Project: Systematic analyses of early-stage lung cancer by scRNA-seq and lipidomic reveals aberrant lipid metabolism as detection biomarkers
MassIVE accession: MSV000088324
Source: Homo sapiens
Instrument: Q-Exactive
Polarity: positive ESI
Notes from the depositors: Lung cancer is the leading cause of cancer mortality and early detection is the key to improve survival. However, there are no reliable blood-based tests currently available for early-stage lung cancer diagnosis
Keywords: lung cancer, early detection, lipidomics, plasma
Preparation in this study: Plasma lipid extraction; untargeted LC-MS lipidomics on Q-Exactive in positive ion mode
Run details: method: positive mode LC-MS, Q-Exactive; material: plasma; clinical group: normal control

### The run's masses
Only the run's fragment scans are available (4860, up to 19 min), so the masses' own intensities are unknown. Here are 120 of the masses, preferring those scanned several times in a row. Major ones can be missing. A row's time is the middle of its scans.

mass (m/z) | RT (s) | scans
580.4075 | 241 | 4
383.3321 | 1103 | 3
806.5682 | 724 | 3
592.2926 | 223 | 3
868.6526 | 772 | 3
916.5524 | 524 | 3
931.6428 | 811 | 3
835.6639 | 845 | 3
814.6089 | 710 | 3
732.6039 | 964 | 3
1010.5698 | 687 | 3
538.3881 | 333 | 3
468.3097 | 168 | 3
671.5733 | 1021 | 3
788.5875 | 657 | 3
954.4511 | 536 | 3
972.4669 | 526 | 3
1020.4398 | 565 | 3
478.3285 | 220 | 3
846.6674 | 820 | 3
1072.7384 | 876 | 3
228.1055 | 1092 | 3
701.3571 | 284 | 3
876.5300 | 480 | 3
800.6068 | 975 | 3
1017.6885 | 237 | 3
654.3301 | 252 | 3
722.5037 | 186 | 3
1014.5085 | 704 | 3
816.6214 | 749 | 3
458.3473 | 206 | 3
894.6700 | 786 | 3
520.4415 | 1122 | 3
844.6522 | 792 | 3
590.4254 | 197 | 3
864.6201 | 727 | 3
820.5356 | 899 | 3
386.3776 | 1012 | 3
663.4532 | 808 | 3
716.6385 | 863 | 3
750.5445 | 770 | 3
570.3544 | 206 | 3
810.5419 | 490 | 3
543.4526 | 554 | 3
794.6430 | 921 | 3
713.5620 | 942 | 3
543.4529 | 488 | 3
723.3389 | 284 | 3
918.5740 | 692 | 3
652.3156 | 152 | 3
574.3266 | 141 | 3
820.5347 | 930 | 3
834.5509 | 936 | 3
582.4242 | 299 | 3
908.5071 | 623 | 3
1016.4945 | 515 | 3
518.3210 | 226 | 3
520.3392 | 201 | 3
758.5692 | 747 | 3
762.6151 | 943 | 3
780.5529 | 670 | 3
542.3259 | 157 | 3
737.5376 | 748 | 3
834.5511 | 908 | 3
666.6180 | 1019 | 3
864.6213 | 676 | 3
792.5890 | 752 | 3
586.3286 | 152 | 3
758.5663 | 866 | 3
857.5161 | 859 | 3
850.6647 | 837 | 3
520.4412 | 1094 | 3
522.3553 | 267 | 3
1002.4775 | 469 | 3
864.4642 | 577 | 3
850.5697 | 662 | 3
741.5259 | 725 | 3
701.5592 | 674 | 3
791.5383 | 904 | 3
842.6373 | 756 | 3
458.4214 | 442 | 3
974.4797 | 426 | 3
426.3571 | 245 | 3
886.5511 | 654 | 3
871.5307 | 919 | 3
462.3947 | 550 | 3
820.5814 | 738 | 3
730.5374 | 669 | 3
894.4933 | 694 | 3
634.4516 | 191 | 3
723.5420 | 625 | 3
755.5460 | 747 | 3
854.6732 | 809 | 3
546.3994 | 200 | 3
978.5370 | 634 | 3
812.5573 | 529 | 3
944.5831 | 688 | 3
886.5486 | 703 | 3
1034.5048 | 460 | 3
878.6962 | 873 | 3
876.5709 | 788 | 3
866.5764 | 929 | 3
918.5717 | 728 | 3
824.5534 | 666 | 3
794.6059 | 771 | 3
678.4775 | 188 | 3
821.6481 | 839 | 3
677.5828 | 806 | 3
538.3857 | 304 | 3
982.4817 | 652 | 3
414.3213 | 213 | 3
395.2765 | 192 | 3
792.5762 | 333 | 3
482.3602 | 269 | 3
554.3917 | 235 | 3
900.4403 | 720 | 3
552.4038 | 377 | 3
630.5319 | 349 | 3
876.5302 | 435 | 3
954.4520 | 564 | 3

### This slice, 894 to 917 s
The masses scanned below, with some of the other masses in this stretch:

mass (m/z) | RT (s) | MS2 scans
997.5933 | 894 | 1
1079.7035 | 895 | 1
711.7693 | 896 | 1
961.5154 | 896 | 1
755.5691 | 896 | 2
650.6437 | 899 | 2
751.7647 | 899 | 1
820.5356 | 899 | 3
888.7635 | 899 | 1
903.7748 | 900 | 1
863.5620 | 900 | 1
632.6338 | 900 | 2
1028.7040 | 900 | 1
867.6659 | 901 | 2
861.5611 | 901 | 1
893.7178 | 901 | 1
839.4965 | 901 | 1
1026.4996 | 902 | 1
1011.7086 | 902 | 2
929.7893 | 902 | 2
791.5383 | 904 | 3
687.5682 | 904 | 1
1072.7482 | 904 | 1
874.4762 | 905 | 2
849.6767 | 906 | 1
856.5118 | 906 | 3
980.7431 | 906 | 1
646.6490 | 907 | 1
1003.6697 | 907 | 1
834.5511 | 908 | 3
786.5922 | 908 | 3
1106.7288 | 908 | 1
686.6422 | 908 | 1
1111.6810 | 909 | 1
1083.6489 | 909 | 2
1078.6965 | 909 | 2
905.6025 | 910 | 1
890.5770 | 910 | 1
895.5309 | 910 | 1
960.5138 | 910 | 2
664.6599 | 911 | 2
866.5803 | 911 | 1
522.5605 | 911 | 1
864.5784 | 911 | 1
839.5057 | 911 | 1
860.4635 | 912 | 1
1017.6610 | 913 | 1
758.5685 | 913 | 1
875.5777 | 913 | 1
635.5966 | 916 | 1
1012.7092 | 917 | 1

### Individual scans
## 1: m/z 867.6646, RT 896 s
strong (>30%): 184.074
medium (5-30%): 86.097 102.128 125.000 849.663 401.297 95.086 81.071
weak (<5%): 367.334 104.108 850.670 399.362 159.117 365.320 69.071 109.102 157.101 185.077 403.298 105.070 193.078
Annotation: Mass differences fit H2O to 849.663. Fragments with one fitting formula: 102.128 C6H16N+, 95.086 C7H11+, 86.097 C5H12N+, 81.071 C6H9+.

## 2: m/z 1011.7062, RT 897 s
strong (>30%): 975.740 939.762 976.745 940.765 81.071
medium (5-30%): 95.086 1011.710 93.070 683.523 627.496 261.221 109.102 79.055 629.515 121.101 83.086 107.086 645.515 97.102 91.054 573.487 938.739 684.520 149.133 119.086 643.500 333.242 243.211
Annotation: Mass differences fit HCl to 975.740. Fragments with one fitting formula: 119.086 C9H11+, 109.102 C8H13+, 107.086 C8H11+, 97.102 C7H13+, 95.086 C7H11+, 93.070 C7H9+, 91.054 C7H7+, 83.086 C6H11+, 81.071 C6H9+, 79.055 C6H7+.

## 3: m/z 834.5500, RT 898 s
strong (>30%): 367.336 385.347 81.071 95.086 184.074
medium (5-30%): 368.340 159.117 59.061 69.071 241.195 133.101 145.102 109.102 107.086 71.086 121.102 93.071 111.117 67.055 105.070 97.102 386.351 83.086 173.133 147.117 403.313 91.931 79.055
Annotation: Fragments with one fitting formula: 121.102 C9H13+, 111.117 C8H15+, 109.102 C8H13+, 107.086 C8H11+, 105.070 C8H9+, 97.102 C7H13+, 95.086 C7H11+, 93.071 C7H9+, 83.086 C6H11+, 81.071 C6H9+, 79.055 C6H7+, 71.086 C5H11+, 69.071 C5H9+, 67.055 C5H7+, 59.061 C2H7N2+.

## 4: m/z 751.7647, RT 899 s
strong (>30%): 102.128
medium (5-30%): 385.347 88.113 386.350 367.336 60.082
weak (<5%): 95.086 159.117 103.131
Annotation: Formula candidates: C48H99N2O3+, score 0.18. Fragments with one fitting formula: 102.128 C6H16N+, 88.113 C5H14N+, 60.082 C3H10N+.

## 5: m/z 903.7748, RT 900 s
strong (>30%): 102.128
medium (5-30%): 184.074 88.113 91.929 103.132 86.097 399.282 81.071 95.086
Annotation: Tentative composition C55H103N2O7+. Another ion of the same compound would help confirm this.
Fragment ions:
- m/z 399.282 C28H35N2+
- m/z 102.128 C6H16N+
- m/z 95.086 C7H11+
- m/z 88.113 C5H14N+
- m/z 86.097 C5H12N+
- m/z 81.071 C6H9+

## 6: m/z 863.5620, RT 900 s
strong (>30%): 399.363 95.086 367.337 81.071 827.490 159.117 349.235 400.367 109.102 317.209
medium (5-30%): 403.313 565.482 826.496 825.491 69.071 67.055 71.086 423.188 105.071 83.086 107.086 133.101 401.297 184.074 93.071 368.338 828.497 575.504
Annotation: Fragments with one fitting formula: 109.102 C8H13+, 107.086 C8H11+, 105.071 C8H9+, 95.086 C7H11+, 93.071 C7H9+, 83.086 C6H11+, 81.071 C6H9+, 71.086 C5H11+, 69.071 C5H9+, 67.055 C5H7+.

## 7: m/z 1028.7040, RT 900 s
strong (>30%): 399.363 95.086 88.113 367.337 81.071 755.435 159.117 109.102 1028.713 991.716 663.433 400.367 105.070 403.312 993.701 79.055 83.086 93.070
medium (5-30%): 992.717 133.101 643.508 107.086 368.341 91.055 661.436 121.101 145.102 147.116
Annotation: Fragments with one fitting formula: 145.102 C11H13+, 109.102 C8H13+, 107.086 C8H11+, 105.070 C8H9+, 95.086 C7H11+, 93.070 C7H9+, 91.055 C7H7+, 88.113 C5H14N+, 83.086 C6H11+, 81.071 C6H9+, 79.055 C6H7+.

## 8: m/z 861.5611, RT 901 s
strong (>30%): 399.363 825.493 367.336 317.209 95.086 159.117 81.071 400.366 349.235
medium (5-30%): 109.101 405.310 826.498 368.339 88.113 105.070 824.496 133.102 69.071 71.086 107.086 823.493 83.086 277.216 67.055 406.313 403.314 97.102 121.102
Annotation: Fragments with one fitting formula: 121.102 C9H13+, 107.086 C8H11+, 105.070 C8H9+, 97.102 C7H13+, 95.086 C7H11+, 88.113 C5H14N+, 83.086 C6H11+, 81.071 C6H9+, 71.086 C5H11+, 69.071 C5H9+, 67.055 C5H7+.

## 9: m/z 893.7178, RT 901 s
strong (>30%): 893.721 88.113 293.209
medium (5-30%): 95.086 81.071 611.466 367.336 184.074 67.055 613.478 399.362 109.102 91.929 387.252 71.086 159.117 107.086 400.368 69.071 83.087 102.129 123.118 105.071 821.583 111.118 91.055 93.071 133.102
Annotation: Tentative composition C55H98NaO7+.
Fragment ions:
- m/z 893.721 precursor
- m/z 613.478 C37H66NaO5+
- m/z 293.209 C16H30NaO3+
- m/z 159.117 C12H15+
- m/z 133.102 C10H13+
- m/z 123.118 C9H15+
- m/z 111.118 C8H15+
- m/z 109.102 C8H13+
- m/z 107.086 C8H11+
- m/z 105.071 C8H9+
- m/z 95.086 C7H11+
- m/z 93.071 C7H9+
- m/z 91.055 C7H7+
- m/z 83.087 C6H11+
- m/z 81.071 C6H9+
- m/z 71.086 C5H11+
- m/z 69.071 C5H9+
- m/z 67.055 C5H7+

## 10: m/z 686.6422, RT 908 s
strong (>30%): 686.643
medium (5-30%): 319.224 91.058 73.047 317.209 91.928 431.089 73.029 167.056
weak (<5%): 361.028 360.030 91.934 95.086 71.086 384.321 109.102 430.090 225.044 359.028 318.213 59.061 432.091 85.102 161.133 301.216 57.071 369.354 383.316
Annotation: Composition C43H85NNaO3+; not identified further. Another ion of the same compound would help confirm this.

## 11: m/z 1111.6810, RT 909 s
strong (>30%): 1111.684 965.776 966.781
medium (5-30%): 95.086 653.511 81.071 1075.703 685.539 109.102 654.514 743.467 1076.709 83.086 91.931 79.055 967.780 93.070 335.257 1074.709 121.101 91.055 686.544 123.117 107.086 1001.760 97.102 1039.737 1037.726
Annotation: Mass differences fit HCl to 1075.703. Fragments with one fitting formula: 109.102 C8H13+, 107.086 C8H11+, 97.102 C7H13+, 95.086 C7H11+, 93.070 C7H9+, 91.055 C7H7+, 83.086 C6H11+, 81.071 C6H9+, 79.055 C6H7+.

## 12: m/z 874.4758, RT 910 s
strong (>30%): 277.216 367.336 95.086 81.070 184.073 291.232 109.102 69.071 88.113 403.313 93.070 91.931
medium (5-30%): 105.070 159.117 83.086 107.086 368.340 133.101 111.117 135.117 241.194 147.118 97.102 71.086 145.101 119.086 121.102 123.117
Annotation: Fragments with one fitting formula: 147.118 C11H15+, 123.117 C9H15+, 111.117 C8H15+, 109.102 C8H13+, 105.070 C8H9+, 97.102 C7H13+, 95.086 C7H11+, 93.070 C7H9+, 88.113 C5H14N+, 83.086 C6H11+, 81.070 C6H9+, 71.086 C5H11+, 69.071 C5H9+.

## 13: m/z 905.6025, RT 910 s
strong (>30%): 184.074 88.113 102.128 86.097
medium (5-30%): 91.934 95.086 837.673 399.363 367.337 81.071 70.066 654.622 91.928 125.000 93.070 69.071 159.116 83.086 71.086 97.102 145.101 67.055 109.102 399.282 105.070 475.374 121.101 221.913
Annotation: Fragments with one fitting formula: 109.102 C8H13+, 102.128 C6H16N+, 97.102 C7H13+, 95.086 C7H11+, 93.070 C7H9+, 88.113 C5H14N+, 86.097 C5H12N+, 83.086 C6H11+, 81.071 C6H9+, 71.086 C5H11+, 70.066 C4H8N+, 69.071 C5H9+, 67.055 C5H7+.

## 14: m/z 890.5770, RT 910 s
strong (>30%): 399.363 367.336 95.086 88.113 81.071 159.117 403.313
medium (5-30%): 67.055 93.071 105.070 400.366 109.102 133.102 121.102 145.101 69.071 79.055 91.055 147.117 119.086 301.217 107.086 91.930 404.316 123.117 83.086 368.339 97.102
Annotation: Tentative composition C46H85NO13P+. This spectrum alone may not be enough to confirm it.
Fragment ions:
- m/z 399.363 C28H47O+
- m/z 367.336 C27H43+
- m/z 301.217 C20H29O2+
- m/z 159.117 C12H15+
- m/z 147.117 C11H15+
- m/z 145.101 C11H13+
- m/z 133.102 C10H13+
- m/z 123.117 C9H15+
- m/z 121.102 C9H13+
- m/z 119.086 C9H11+
- m/z 109.102 C8H13+
- m/z 107.086 C8H11+
- m/z 105.070 C8H9+
- m/z 97.102 C7H13+
- m/z 95.086 C7H11+
- m/z 93.071 C7H9+
- m/z 91.055 C7H7+
- m/z 83.086 C6H11+
- m/z 81.071 C6H9+
- m/z 79.055 C6H7+
- m/z 69.071 C5H9+
- m/z 67.055 C5H7+

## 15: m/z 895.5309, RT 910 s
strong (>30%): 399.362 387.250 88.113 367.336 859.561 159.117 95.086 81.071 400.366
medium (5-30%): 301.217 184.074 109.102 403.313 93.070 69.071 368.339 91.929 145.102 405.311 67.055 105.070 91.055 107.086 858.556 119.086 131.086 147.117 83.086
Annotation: Mass differences fit HCl to 859.561. Fragments with one fitting formula: 131.086 C10H11+, 119.086 C9H11+, 109.102 C8H13+, 107.086 C8H11+, 105.070 C8H9+, 95.086 C7H11+, 93.070 C7H9+, 91.055 C7H7+, 88.113 C5H14N+, 83.086 C6H11+, 81.071 C6H9+, 69.071 C5H9+, 67.055 C5H7+.

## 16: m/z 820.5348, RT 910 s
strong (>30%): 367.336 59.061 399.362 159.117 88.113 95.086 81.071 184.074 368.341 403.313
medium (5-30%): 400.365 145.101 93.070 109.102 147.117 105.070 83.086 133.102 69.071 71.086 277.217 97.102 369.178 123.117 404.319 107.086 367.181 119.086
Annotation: Fragments with one fitting formula: 133.102 C10H13+, 109.102 C8H13+, 107.086 C8H11+, 105.070 C8H9+, 97.102 C7H13+, 95.086 C7H11+, 93.070 C7H9+, 88.113 C5H14N+, 83.086 C6H11+, 81.071 C6H9+, 71.086 C5H11+, 69.071 C5H9+, 59.061 C2H7N2+.

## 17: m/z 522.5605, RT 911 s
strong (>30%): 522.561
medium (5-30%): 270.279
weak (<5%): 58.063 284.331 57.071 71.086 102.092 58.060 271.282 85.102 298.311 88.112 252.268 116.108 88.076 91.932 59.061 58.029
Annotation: Likely formula C35H71NO ([M+H]+, ion C35H72NO+).
Structure candidates for C35H71NO [M+H]+, most likely first:
- CCCCCCCCCCCCCCCCCCN(C)C(=O)CCCCCCCCCCCCCCC (in silico), p=0.18
- N-octadecylheptadecanamide, CCCCCCCCCCCCCCCCCCNC(=O)CCCCCCCCCCCCCCCC, p=0.03
- something else, p=0.79
Fragment ions:
- m/z 522.561 precursor
- m/z 298.311 C19H40NO+
- m/z 284.331 C19H42N+
- m/z 270.279 C17H36NO+
- m/z 252.268 C17H34N+
- m/z 116.108 C6H14NO+
- m/z 102.092 C5H12NO+
- m/z 88.112 C5H14N+
- m/z 88.076 C4H10NO+
- m/z 85.102 C6H13+
- m/z 71.086 C5H11+
- m/z 58.029 C2H4NO+
- m/z 57.071 C4H9+

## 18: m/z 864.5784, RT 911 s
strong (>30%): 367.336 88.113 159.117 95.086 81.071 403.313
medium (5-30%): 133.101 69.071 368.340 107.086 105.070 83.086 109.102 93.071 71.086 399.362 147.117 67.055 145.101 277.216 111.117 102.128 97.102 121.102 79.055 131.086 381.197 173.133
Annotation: Fragments with one fitting formula: 111.117 C8H15+, 109.102 C8H13+, 107.086 C8H11+, 105.070 C8H9+, 102.128 C6H16N+, 97.102 C7H13+, 95.086 C7H11+, 93.071 C7H9+, 88.113 C5H14N+, 83.086 C6H11+, 81.071 C6H9+, 79.055 C6H7+, 71.086 C5H11+, 69.071 C5H9+, 67.055 C5H7+.

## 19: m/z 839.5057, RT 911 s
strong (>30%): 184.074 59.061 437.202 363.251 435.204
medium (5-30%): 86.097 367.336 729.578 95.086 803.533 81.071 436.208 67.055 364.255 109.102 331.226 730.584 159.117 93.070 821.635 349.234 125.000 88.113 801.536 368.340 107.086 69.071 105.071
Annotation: Mass differences fit HCl to 803.533. Fragments with one fitting formula: 109.102 C8H13+, 105.071 C8H9+, 95.086 C7H11+, 93.070 C7H9+, 88.113 C5H14N+, 86.097 C5H12N+, 81.071 C6H9+, 69.071 C5H9+, 67.055 C5H7+, 59.061 C2H7N2+.

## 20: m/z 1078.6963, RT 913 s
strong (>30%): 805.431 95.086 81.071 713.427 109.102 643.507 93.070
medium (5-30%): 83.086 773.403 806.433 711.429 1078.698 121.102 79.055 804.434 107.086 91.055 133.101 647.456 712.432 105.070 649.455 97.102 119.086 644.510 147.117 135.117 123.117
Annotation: Fragments with one fitting formula: 109.102 C8H13+, 107.086 C8H11+, 105.070 C8H9+, 97.102 C7H13+, 95.086 C7H11+, 93.070 C7H9+, 91.055 C7H7+, 83.086 C6H11+, 81.071 C6H9+, 79.055 C6H7+.

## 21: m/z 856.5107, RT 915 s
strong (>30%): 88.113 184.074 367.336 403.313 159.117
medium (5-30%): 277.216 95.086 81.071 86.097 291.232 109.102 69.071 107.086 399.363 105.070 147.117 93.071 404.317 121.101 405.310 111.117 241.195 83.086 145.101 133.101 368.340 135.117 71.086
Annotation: Fragments with one fitting formula: 111.117 C8H15+, 109.102 C8H13+, 107.086 C8H11+, 105.070 C8H9+, 95.086 C7H11+, 93.071 C7H9+, 88.113 C5H14N+, 86.097 C5H12N+, 83.086 C6H11+, 81.071 C6H9+, 71.086 C5H11+, 69.071 C5H9+.

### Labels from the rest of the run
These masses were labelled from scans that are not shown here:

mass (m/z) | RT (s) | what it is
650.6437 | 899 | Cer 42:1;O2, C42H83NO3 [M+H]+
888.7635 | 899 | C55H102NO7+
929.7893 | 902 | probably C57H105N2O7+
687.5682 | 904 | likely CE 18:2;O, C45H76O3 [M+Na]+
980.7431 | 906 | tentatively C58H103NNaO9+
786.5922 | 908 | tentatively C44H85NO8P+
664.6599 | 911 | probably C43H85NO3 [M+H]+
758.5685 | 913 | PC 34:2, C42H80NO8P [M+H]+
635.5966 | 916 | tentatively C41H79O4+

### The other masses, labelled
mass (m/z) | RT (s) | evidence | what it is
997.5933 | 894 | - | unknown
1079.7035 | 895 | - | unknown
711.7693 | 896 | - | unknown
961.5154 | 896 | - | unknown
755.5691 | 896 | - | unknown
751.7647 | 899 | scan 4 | unknown
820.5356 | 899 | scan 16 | unknown
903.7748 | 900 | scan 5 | tentatively C55H103N2O7+
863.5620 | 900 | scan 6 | unknown
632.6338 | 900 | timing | probably [M+H-H2O]+ of the molecule that gives 650.6437 (Cer 42:1;O2)
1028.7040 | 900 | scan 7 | unknown
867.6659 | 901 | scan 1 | unknown
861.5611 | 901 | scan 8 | unknown
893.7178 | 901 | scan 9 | tentatively C55H98NaO7+
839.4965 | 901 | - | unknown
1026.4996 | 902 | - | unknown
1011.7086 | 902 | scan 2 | unknown
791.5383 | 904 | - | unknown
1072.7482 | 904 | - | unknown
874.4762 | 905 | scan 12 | unknown
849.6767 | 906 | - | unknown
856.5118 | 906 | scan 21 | unknown
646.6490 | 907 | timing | probably [M+H-H2O]+ of the molecule that gives 664.6599 (C43H85NO3)
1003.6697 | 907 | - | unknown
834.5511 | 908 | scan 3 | unknown
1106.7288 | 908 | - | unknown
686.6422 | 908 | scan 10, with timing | probably [M+Na]+ of the molecule that gives 664.6599 (C43H85NO3)
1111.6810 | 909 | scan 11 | unknown
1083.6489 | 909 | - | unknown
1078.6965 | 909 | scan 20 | unknown
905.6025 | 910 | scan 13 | unknown
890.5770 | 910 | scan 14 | tentatively C46H85NO13P+
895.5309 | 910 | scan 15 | unknown
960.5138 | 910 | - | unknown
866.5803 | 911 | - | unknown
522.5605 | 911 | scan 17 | probably C35H71NO [M+H]+
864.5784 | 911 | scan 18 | unknown
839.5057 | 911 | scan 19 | unknown
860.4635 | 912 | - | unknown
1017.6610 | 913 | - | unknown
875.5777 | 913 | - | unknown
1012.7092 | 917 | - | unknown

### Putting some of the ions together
- At 899 s, 2 masses probably come from one molecule, Cer 42:1;O2 (C42H83NO3): 650.6437 [M+H]+ and 632.6338 [M+H-H2O]+.
- At 911 s, 3 masses probably come from one molecule, C43H85NO3: 664.6599 [M+H]+, 686.6422 [M+Na]+ and 646.6490 [M+H-H2O]+.